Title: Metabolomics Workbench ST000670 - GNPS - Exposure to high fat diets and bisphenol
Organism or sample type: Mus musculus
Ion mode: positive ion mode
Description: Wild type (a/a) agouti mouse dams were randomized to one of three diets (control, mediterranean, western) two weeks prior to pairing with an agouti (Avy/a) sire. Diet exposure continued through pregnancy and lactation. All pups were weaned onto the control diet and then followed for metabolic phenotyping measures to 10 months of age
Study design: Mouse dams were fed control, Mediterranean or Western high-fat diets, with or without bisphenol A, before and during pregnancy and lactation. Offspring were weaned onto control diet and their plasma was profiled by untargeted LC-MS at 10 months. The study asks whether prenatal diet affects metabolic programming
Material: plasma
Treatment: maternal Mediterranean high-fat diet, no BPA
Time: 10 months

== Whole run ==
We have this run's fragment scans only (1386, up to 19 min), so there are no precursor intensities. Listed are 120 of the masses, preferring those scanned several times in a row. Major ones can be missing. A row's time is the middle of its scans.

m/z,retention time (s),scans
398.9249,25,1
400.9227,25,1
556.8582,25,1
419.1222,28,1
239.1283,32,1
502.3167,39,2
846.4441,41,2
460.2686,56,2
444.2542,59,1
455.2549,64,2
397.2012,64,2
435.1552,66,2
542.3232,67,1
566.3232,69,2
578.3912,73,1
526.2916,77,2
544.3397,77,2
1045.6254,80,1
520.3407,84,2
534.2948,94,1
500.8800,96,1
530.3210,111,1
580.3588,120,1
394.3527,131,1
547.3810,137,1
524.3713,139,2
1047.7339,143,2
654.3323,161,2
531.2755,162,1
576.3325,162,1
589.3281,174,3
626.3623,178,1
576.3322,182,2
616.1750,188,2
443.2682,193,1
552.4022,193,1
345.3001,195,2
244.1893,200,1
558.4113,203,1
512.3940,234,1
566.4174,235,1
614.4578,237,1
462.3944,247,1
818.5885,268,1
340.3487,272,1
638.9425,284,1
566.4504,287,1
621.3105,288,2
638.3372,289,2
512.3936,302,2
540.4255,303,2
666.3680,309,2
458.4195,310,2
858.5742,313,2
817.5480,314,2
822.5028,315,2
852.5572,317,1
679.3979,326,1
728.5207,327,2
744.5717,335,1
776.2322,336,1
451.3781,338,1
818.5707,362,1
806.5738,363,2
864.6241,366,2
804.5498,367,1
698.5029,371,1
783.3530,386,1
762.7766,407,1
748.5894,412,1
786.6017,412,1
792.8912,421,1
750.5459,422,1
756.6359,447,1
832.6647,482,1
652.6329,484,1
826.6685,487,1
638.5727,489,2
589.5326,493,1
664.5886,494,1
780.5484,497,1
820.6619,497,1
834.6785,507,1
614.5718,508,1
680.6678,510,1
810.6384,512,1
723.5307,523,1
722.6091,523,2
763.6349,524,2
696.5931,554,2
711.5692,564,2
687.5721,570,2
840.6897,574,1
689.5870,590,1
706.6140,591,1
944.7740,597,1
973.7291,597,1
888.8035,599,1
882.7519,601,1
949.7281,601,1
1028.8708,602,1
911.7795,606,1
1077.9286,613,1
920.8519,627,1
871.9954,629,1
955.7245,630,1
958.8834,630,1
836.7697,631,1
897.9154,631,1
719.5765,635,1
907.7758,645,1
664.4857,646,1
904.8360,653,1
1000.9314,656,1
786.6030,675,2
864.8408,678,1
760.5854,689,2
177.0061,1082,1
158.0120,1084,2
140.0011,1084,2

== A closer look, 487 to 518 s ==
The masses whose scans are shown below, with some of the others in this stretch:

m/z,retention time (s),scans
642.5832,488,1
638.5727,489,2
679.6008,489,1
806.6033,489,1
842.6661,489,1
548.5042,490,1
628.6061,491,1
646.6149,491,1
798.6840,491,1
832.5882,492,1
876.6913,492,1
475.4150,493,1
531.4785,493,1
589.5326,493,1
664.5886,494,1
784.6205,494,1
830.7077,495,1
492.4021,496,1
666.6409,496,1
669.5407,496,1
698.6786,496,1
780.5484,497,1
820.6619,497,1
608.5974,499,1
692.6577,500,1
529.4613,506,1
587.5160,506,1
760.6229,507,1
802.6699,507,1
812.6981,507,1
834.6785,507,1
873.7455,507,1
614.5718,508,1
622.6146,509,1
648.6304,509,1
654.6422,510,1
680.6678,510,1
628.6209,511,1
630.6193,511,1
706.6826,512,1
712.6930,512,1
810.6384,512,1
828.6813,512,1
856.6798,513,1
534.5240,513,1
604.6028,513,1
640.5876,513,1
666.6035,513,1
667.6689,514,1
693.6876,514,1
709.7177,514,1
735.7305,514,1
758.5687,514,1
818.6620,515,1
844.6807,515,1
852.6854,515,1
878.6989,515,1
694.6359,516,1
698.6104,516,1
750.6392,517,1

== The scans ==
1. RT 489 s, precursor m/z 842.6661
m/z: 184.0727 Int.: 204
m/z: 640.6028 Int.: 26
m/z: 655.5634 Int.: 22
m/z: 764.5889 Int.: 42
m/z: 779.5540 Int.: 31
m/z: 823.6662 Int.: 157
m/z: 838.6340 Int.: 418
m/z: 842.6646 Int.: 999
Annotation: Tentative composition C48H93NO8P+.

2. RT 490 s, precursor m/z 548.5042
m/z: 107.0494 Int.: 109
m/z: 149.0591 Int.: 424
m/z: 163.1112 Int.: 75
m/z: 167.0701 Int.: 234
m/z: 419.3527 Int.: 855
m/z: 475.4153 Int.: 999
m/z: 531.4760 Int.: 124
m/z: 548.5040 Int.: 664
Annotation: Likely Irganox 1076, CCCCCCCCCCCCCCCCCCOC(=O)CCc1cc(C(C)(C)C)c(O)c(C(C)(C)C)c1 or a close isomer (C35H62O3, [M+NH4]+). Confidence 0.77. Likely class: Fatty Acyls.
Assigned peaks: 107.0494 = C7H7O+; 149.0591 = C9H9O2+; 163.1112 = C11H15O+; 167.0701 = C9H11O3+; 419.3527 = C27H47O3+ (loss of C8H19N); 475.4153 = C31H55O3+ (loss of C4H11N); 531.4760 = C35H63O3+ (loss of NH3); 548.5040 = C35H66NO3+ (precursor)

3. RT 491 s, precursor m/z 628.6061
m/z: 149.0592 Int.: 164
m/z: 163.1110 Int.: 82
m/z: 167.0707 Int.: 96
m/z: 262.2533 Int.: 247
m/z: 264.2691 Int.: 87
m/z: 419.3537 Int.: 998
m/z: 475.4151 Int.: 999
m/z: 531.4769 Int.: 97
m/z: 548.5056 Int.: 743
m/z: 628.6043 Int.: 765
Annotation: The ion is C42H78NO2+. Another ion of the same compound would help confirm this. Much of the strong signal is not assigned to this ion.

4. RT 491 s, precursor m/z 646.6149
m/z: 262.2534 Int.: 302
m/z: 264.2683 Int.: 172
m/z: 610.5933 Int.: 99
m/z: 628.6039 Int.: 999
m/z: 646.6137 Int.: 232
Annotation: C42H80NO3+; most likely C42H79NO3 as [M+H]+. No structure assigned. Confidence 0.99. Likely class: Sphingolipids.
Assigned peaks: 262.2534 = C18H32N+; 264.2683 = C18H34N+; 610.5933 = C42H76NO+ (loss of 2 H2O); 628.6039 = C42H78NO2+ (loss of H2O); 646.6137 = C42H80NO3+ (precursor)

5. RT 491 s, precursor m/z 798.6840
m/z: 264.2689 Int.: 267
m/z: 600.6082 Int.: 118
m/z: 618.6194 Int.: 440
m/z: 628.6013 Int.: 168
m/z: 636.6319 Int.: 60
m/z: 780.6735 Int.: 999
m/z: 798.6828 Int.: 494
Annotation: C47H92NO8+; most likely C47H91NO8 as [M+H]+. No structure assigned. Confidence 0.99. Likely class: Sphingolipids.
Assigned peaks: 264.2689 = C18H34N+; 600.6082 = C41H78NO+ (loss of C6H14O7); 618.6194 = C41H80NO2+ (loss of C6H12O6); 636.6319 = C41H82NO3+ (loss of C6H10O5); 780.6735 = C47H90NO7+ (loss of H2O); 798.6828 = C47H92NO8+ (precursor)

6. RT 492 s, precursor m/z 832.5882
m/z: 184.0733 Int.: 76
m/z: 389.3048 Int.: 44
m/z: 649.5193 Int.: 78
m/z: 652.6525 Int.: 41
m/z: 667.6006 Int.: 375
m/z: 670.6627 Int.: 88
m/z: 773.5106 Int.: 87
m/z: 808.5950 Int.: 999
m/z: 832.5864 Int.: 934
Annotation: Tentative composition C46H84NNaO8P+.

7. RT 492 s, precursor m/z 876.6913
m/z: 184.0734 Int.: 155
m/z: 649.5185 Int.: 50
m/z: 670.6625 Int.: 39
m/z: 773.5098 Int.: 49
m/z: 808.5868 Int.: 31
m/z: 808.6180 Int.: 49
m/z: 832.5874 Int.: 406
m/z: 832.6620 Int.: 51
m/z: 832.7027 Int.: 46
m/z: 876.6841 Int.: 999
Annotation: Tentative composition C52H95NO7P+. This scan alone may not settle the call.

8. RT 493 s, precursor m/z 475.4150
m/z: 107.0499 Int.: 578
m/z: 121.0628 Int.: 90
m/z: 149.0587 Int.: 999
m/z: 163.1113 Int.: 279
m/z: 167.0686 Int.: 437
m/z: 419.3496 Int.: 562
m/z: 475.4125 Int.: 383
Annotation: [M+H]+ of C31H54O3; a weak lead is octadecyl 3-(3-tert-butyl-4-hydroxyphenyl)propanoate, CCCCCCCCCCCCCCCCCCOC(=O)CCc1ccc(O)c(C(C)(C)C)c1 or something close to it. Confidence 0.58. Likely class: Fatty Acyls.
Assigned peaks: 107.0499 = C7H7O+; 149.0587 = C9H9O2+; 163.1113 = C11H15O+; 419.3496 = C27H47O3+ (loss of C4H8); 475.4125 = C31H55O3+ (precursor)

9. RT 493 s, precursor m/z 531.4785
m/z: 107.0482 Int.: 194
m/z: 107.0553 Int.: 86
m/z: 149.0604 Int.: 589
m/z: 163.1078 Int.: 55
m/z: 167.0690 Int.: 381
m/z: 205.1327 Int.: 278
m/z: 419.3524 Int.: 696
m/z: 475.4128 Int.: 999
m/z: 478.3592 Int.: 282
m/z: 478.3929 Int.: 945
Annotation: Elutes with scan 2, and together they fit one molecule, C35H62O3, as [M+NH4]+ there and [M+H]+ here. [M+H]+ of C35H62O3; a weak lead is Irganox 1076, CCCCCCCCCCCCCCCCCCOC(=O)CCc1cc(C(C)(C)C)c(O)c(C(C)(C)C)c1 or something close to it. Confidence 0.50.
Assigned peaks: 107.0482 = C7H7O+; 149.0604 = C9H9O2+; 167.0690 = C9H11O3+; 419.3524 = C27H47O3+ (loss of C8H16); 475.4128 = C31H55O3+ (loss of C4H8)

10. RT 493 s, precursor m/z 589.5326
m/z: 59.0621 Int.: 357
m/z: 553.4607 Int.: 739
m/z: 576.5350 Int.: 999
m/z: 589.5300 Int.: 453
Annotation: The ion is C37H69N2O3+. Another ion of the same compound would help confirm this. Much of the strong signal is not assigned to this ion.

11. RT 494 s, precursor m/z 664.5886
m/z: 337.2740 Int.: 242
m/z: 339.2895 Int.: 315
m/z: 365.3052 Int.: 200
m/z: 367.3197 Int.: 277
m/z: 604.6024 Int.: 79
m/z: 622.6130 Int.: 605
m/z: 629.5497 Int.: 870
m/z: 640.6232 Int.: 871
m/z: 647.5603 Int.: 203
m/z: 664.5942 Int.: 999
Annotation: DG 38:3, C41H74O5, [M+NH4]+; diacylglycerol by its class-specific fragments. Only the total of carbons and double bonds is known.
Assigned peaks: 337.2740 = C21H37O3+; 339.2895 = C21H39O3+; 365.3052 = C23H41O3+; 367.3197 = C23H43O3+; 629.5497 = C41H73O4+ (loss of H2O + NH3); 647.5603 = C41H75O5+ (loss of NH3); 664.5942 = C41H78NO5+ (precursor)

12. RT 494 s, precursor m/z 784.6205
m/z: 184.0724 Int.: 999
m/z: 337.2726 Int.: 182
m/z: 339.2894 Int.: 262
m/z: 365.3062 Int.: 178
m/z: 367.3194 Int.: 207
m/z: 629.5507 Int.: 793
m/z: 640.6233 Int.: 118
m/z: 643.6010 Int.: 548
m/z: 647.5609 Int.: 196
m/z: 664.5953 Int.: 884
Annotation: Formula only (level 4): ion C45H87NO7P+; adduct uncertain.
Assigned peaks: 184.0724 = C5H15NO4P+; 337.2726 = C21H37O3+; 339.2894 = C21H39O3+; 365.3062 = C23H41O3+; 367.3194 = C23H43O3+; 629.5507 = C41H73O4+; 640.6233 = C40H82NO4+ (loss of C5H5O3P); 643.6010 = C43H79O3+ (loss of C2H8NO4P)

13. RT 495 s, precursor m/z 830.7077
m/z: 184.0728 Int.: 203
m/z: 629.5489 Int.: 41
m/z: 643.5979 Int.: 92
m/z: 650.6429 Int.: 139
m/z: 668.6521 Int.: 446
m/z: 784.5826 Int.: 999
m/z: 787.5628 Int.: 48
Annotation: Tentative composition C48H96NO9+.

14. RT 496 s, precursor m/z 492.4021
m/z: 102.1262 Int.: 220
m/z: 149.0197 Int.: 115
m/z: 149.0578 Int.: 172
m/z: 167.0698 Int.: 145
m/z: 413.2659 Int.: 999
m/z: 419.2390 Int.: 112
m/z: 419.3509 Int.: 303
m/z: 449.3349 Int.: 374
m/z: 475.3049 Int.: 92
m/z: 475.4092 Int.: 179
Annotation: Tentative composition C30H54NO4+. This scan alone may not settle the call. Much of the strong signal is not assigned to this ion.

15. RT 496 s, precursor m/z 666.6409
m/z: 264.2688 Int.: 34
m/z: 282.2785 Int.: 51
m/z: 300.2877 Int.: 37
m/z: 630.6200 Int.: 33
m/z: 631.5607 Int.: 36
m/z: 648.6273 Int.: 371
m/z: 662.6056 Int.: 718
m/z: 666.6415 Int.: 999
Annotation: The ion is C42H84NO4+.

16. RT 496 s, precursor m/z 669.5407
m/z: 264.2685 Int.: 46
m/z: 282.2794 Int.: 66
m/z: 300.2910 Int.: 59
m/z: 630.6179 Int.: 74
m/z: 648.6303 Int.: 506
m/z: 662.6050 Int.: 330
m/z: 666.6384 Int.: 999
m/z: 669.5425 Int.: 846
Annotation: Comes out with scan 11, and together they fit one molecule, C41H74O5, as [M+NH4]+ there and [M+Na]+ here. That would make the ion C41H74NaO5+.

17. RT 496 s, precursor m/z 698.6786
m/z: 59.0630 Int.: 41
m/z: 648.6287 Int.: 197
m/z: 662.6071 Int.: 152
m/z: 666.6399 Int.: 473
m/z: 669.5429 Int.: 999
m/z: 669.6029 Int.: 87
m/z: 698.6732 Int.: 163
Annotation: Reads as inorganic or metal-containing ion. Confidence 0.80.

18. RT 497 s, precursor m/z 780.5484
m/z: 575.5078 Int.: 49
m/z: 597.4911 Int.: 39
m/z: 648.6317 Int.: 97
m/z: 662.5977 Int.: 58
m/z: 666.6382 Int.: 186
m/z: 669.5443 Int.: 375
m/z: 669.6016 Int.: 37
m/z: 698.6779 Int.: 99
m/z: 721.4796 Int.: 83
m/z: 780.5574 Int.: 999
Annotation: A weak lead: PC 34:2, C42H80NO8P, [M+Na]+. This scan alone may not settle the call. Confidence 0.51.
Assigned peaks: 721.4796 = C39H71NaO8P+ (loss of C3H9N); 780.5574 = C42H80NNaO8P+ (precursor)

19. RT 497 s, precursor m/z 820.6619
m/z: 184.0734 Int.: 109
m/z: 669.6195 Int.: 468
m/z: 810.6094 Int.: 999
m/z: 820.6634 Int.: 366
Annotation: Tentative composition C47H91NNaO8+. Another ion of the same compound would help confirm this. Much of the strong signal is not assigned to this ion.

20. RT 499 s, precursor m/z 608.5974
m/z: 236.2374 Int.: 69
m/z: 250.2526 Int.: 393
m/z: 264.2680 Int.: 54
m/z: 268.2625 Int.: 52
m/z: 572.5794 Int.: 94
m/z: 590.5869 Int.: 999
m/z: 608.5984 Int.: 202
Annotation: The ion is C39H78NO3+. Confidence 1.00.
Assigned peaks: 236.2374 = C16H30N+; 250.2526 = C17H32N+; 264.2680 = C18H34N+; 268.2625 = C17H34NO+; 572.5794 = C39H74NO+ (loss of 2 H2O); 590.5869 = C39H76NO2+ (loss of H2O); 608.5984 = C39H78NO3+ (precursor)

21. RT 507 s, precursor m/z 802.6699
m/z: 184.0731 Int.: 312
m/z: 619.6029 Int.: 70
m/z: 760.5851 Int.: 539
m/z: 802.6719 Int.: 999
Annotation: ether phosphatidylcholine; PC O-38:1; C46H92NO7P; [M+H]+. Sum composition; the individual chains are not resolved.
Assigned peaks: 184.0731 = C5H15NO4P+; 619.6029 = C41H79O3+ (loss of C5H14NO4P); 802.6719 = C46H93NO7P+ (precursor)

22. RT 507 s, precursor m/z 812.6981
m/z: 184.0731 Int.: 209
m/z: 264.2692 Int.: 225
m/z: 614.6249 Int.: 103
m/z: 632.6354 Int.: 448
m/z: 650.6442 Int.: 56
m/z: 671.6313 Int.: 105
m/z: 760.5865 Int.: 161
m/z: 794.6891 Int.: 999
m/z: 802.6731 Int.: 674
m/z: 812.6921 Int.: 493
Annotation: C48H94NO8+; most likely C48H93NO8 as [M+H]+. No structure assigned. Confidence 0.96. Likely class: Sphingolipids.
Assigned peaks: 264.2692 = C18H34N+; 614.6249 = C42H80NO+ (loss of C6H14O7); 632.6354 = C42H82NO2+ (loss of C6H12O6); 650.6442 = C42H84NO3+ (loss of C6H10O5); 671.6313 = C45H83O3+; 794.6891 = C48H92NO7+ (loss of H2O); 812.6921 = C48H94NO8+ (precursor)

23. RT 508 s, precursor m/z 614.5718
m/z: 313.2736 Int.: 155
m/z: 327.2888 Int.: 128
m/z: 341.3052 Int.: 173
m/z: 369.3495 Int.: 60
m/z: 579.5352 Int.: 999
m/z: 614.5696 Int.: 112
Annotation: Level 3: C37H72O5 | [M+NH4]+ | DG 34:0 or isomer. (diacylglycerol).
Assigned peaks: 313.2736 = C19H37O3+; 327.2888 = C20H39O3+; 341.3052 = C21H41O3+; 579.5352 = C37H71O4+ (loss of H2O + NH3); 614.5696 = C37H76NO5+ (precursor)

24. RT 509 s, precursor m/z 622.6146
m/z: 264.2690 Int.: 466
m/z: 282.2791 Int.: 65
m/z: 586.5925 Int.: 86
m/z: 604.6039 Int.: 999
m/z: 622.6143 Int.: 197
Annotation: ceramide; Cer 18:1;O2/22:0; C40H79NO3; [M+H]+.
Assigned peaks: 264.2690 = C18H34N+; 282.2791 = C18H36NO+; 586.5925 = C40H76NO+ (loss of 2 H2O); 604.6039 = C40H78NO2+ (loss of H2O); 622.6143 = C40H80NO3+ (precursor)

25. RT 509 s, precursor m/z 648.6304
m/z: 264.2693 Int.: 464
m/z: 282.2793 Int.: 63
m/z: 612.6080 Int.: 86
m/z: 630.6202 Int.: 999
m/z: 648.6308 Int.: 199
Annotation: Lipid: Cer 18:1;O2/24:1 (C42H81NO3, [M+H]+).
Assigned peaks: 264.2693 = C18H34N+; 282.2793 = C18H36NO+; 612.6080 = C42H78NO+ (loss of 2 H2O); 630.6202 = C42H80NO2+ (loss of H2O); 648.6308 = C42H82NO3+ (precursor)

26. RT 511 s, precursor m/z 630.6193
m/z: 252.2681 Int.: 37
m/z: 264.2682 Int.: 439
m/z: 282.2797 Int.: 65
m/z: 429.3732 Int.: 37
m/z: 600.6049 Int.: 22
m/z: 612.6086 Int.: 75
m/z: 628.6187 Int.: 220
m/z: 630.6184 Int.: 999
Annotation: Elutes with scan 25, and the two masses fit one molecule, C42H81NO3, as [M+H]+ there and [M+H-H2O]+ here. That would make the ion C42H80NO2+.
Assigned peaks: 252.2681 = C17H34N+; 264.2682 = C18H34N+; 282.2797 = C18H36NO+; 600.6049 = C41H78NO+ (loss of CH2O); 612.6086 = C42H78NO+ (loss of H2O); 630.6184 = C42H80NO2+ (precursor)

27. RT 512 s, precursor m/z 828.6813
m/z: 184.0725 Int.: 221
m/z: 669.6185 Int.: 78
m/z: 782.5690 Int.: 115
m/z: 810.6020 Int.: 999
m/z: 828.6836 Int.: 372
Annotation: Tentative composition C48H95NO7P+. This scan alone may not settle the call. Much of the strong signal is not assigned to this ion.

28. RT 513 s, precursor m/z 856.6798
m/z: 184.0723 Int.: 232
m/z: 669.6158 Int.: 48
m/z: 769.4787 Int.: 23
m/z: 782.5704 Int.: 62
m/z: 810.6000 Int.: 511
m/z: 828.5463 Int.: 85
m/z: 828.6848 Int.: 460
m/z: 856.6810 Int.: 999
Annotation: Tentative composition C49H95NO8P+. Confidence 0.58.
Assigned peaks: 184.0723 = C5H15NO4P+; 669.6158 = C45H81O3+; 828.6848 = C48H95NO7P+ (loss of CO); 856.6810 = C49H95NO8P+ (precursor)

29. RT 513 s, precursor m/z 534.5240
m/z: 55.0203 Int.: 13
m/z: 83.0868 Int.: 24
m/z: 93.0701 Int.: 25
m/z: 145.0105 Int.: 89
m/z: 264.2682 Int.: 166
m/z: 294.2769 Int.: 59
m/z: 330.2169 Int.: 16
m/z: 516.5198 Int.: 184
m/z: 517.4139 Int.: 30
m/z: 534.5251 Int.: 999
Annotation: Level 4: C35H68NO2+.
Assigned peaks: 83.0868 = C6H11+; 93.0701 = C7H9+; 264.2682 = C18H34N+; 294.2769 = C19H36NO+; 534.5251 = C35H68NO2+ (precursor)

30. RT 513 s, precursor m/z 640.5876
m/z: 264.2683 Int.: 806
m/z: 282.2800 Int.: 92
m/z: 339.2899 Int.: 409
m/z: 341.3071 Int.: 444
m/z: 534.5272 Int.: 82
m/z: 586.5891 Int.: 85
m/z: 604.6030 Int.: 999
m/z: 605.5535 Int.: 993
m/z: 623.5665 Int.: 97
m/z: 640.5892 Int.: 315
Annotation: The ion is C39H78NO5+. Confidence 1.00.
Assigned peaks: 264.2683 = C18H34N+; 282.2800 = C18H36NO+; 339.2899 = C21H39O3+; 341.3071 = C21H41O3+; 534.5272 = C35H68NO2+ (loss of C4H10O3); 605.5535 = C39H73O4+ (loss of H2O + NH3); 623.5665 = C39H75O5+ (loss of NH3); 640.5892 = C39H78NO5+ (precursor)

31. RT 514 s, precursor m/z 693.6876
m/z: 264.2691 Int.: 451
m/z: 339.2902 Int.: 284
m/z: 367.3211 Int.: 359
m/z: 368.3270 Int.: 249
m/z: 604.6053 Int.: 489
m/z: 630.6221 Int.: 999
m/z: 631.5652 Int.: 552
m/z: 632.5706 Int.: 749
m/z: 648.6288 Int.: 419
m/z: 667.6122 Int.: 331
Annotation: Reads as inorganic or metal-containing ion. This scan alone may not settle the call. Confidence 0.77.

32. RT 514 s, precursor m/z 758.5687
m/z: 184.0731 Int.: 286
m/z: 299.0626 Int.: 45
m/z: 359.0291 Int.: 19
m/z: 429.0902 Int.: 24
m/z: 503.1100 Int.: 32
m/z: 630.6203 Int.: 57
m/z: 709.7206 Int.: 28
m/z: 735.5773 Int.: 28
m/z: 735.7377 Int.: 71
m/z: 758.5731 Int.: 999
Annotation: PC 34:2, C42H80NO8P, [M+H]+; phosphatidylcholine by its class-specific fragments.
Assigned peaks: 184.0731 = C5H15NO4P+; 758.5731 = C42H81NO8P+ (precursor)

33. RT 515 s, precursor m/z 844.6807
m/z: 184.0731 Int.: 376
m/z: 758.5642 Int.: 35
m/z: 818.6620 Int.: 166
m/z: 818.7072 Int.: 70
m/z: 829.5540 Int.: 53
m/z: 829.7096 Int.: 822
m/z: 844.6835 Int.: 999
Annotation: Tentative composition C48H95NO8P+. This scan alone may not settle the call.

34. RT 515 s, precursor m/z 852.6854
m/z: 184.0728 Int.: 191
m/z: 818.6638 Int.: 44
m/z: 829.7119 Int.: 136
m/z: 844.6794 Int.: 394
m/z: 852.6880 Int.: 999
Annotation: Tentative composition C50H95NO7P+.

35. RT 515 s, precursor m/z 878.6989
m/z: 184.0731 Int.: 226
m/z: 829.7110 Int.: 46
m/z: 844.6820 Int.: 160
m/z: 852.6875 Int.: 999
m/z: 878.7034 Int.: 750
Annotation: Probably PC O-44:5, C52H96NO7P, as [M+H]+. Confidence 0.82.
Assigned peaks: 184.0731 = C5H15NO4P+; 852.6875 = C50H95NO7P+ (loss of C2H2); 878.7034 = C52H97NO7P+ (precursor)

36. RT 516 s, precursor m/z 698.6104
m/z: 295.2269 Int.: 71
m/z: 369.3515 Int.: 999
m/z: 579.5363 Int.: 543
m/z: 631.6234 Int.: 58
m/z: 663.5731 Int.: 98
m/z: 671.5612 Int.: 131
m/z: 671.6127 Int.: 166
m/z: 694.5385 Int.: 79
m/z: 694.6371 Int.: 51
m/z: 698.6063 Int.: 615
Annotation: C45H80NO4+; most likely C45H76O4 as [M+NH4]+. No structure assigned. Confidence 0.94. Likely class: Steroids and steroid derivatives.
Assigned peaks: 295.2269 = C18H31O3+; 369.3515 = C27H45+; 579.5363 = C37H71O4+ (loss of C8H9N); 663.5731 = C45H75O3+ (loss of H2O + NH3); 698.6063 = C45H80NO4+ (precursor)

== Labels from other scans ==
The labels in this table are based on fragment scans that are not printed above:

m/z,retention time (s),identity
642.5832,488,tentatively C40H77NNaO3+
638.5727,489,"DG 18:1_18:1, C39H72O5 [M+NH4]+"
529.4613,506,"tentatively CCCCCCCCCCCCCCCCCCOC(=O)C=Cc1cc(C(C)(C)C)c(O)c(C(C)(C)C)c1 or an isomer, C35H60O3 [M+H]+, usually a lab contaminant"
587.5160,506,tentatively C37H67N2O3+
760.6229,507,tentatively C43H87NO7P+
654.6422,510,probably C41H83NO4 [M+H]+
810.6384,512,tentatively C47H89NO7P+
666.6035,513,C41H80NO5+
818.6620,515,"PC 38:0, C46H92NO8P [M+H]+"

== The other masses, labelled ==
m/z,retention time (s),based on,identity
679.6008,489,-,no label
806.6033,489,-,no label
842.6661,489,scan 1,tentatively C48H93NO8P+
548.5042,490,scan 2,"likely Irganox 1076 or an isomer, C35H62O3 [M+NH4]+, usually a lab contaminant"
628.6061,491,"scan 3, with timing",probably [M+H-H2O]+ of the molecule that gives 646.6149 (C42H79NO3)
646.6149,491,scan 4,probably C42H79NO3 [M+H]+
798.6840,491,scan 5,probably C47H91NO8 [M+H]+
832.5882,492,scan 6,tentatively C46H84NNaO8P+
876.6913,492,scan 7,tentatively C52H95NO7P+
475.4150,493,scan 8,"tentatively octadecyl 3-(3-tert-butyl-4-hydroxyphenyl)propanoate or an isomer, C31H54O3 [M+H]+, usually a lab contaminant"
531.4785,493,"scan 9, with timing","probably [M+H]+ of the molecule that gives 548.5042 (likely Irganox 1076 or an isomer), usually a lab contaminant"
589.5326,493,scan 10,probably C37H69N2O3+ (the spectrum may be mixed)
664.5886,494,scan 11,"DG 38:3, C41H74O5 [M+NH4]+"
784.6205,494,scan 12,C45H87NO7P+
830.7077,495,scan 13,tentatively C48H96NO9+
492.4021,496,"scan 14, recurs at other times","tentatively C30H54NO4+ (the spectrum may be mixed) (perhaps background, or a peak's tail)"
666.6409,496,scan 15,probably C42H84NO4+
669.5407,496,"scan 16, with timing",probably [M+Na]+ of the molecule that gives 664.5886 (DG 38:3)
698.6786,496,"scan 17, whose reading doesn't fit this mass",no label
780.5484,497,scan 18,"tentatively PC 34:2, C42H80NO8P [M+Na]+"
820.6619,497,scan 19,tentatively C47H91NNaO8+ (the spectrum may be mixed)
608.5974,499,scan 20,C39H78NO3+
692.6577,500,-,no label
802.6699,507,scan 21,"PC O-38:1, C46H92NO7P [M+H]+"
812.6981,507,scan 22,probably C48H93NO8 [M+H]+
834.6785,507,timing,probably [M+Na]+ of the molecule that gives 812.6981 (C48H93NO8)
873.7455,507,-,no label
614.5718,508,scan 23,"tentatively DG 34:0 or an isomer, C37H72O5 [M+NH4]+"
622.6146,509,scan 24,"Cer 18:1;O2/22:0, C40H79NO3 [M+H]+"
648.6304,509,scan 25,"Cer 18:1;O2/24:1, C42H81NO3 [M+H]+"
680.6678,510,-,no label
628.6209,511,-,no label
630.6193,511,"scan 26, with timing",probably [M+H-H2O]+ of the molecule that gives 648.6304 (Cer 18:1;O2/24:1)
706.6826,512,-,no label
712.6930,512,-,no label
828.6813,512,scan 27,tentatively C48H95NO7P+ (the spectrum may be mixed)
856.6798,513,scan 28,tentatively C49H95NO8P+
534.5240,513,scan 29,C35H68NO2+
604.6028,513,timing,probably [M+H-H2O]+ of the molecule that gives 622.6146 (Cer 18:1;O2/22:0)
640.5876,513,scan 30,C39H78NO5+
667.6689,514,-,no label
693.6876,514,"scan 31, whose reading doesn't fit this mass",no label
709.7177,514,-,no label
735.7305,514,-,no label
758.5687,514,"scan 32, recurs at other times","PC 34:2, C42H80NO8P [M+H]+ (perhaps background, or a peak's tail)"
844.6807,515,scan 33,tentatively C48H95NO8P+
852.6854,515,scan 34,tentatively C50H95NO7P+
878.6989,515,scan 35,"likely PC O-44:5, C52H96NO7P [M+H]+"
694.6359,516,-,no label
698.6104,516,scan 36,probably C45H76O4 [M+NH4]+
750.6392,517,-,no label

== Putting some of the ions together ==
- At 490 s, 2 masses probably come from one molecule, likely Irganox 1076 or an isomer (C35H62O3), usually a lab contaminant: 548.5042 [M+NH4]+ and 531.4785 [M+H]+.
- At 491 s, 2 masses probably come from one molecule, C42H79NO3: 646.6149 [M+H]+ and 628.6061 [M+H-H2O]+.
- At 494 s, 2 masses probably come from one molecule, DG 38:3 (C41H74O5): 664.5886 [M+NH4]+ and 669.5407 [M+Na]+.
- At 507 s, 2 masses probably come from one molecule, C48H93NO8: 812.6981 [M+H]+ and 834.6785 [M+Na]+.
- At 509 s, 2 masses probably come from one molecule, Cer 18:1;O2/22:0 (C40H79NO3): 622.6146 [M+H]+ and 604.6028 [M+H-H2O]+.
- At 509 s, 2 masses probably come from one molecule, Cer 18:1;O2/24:1 (C42H81NO3): 648.6304 [M+H]+ and 630.6193 [M+H-H2O]+.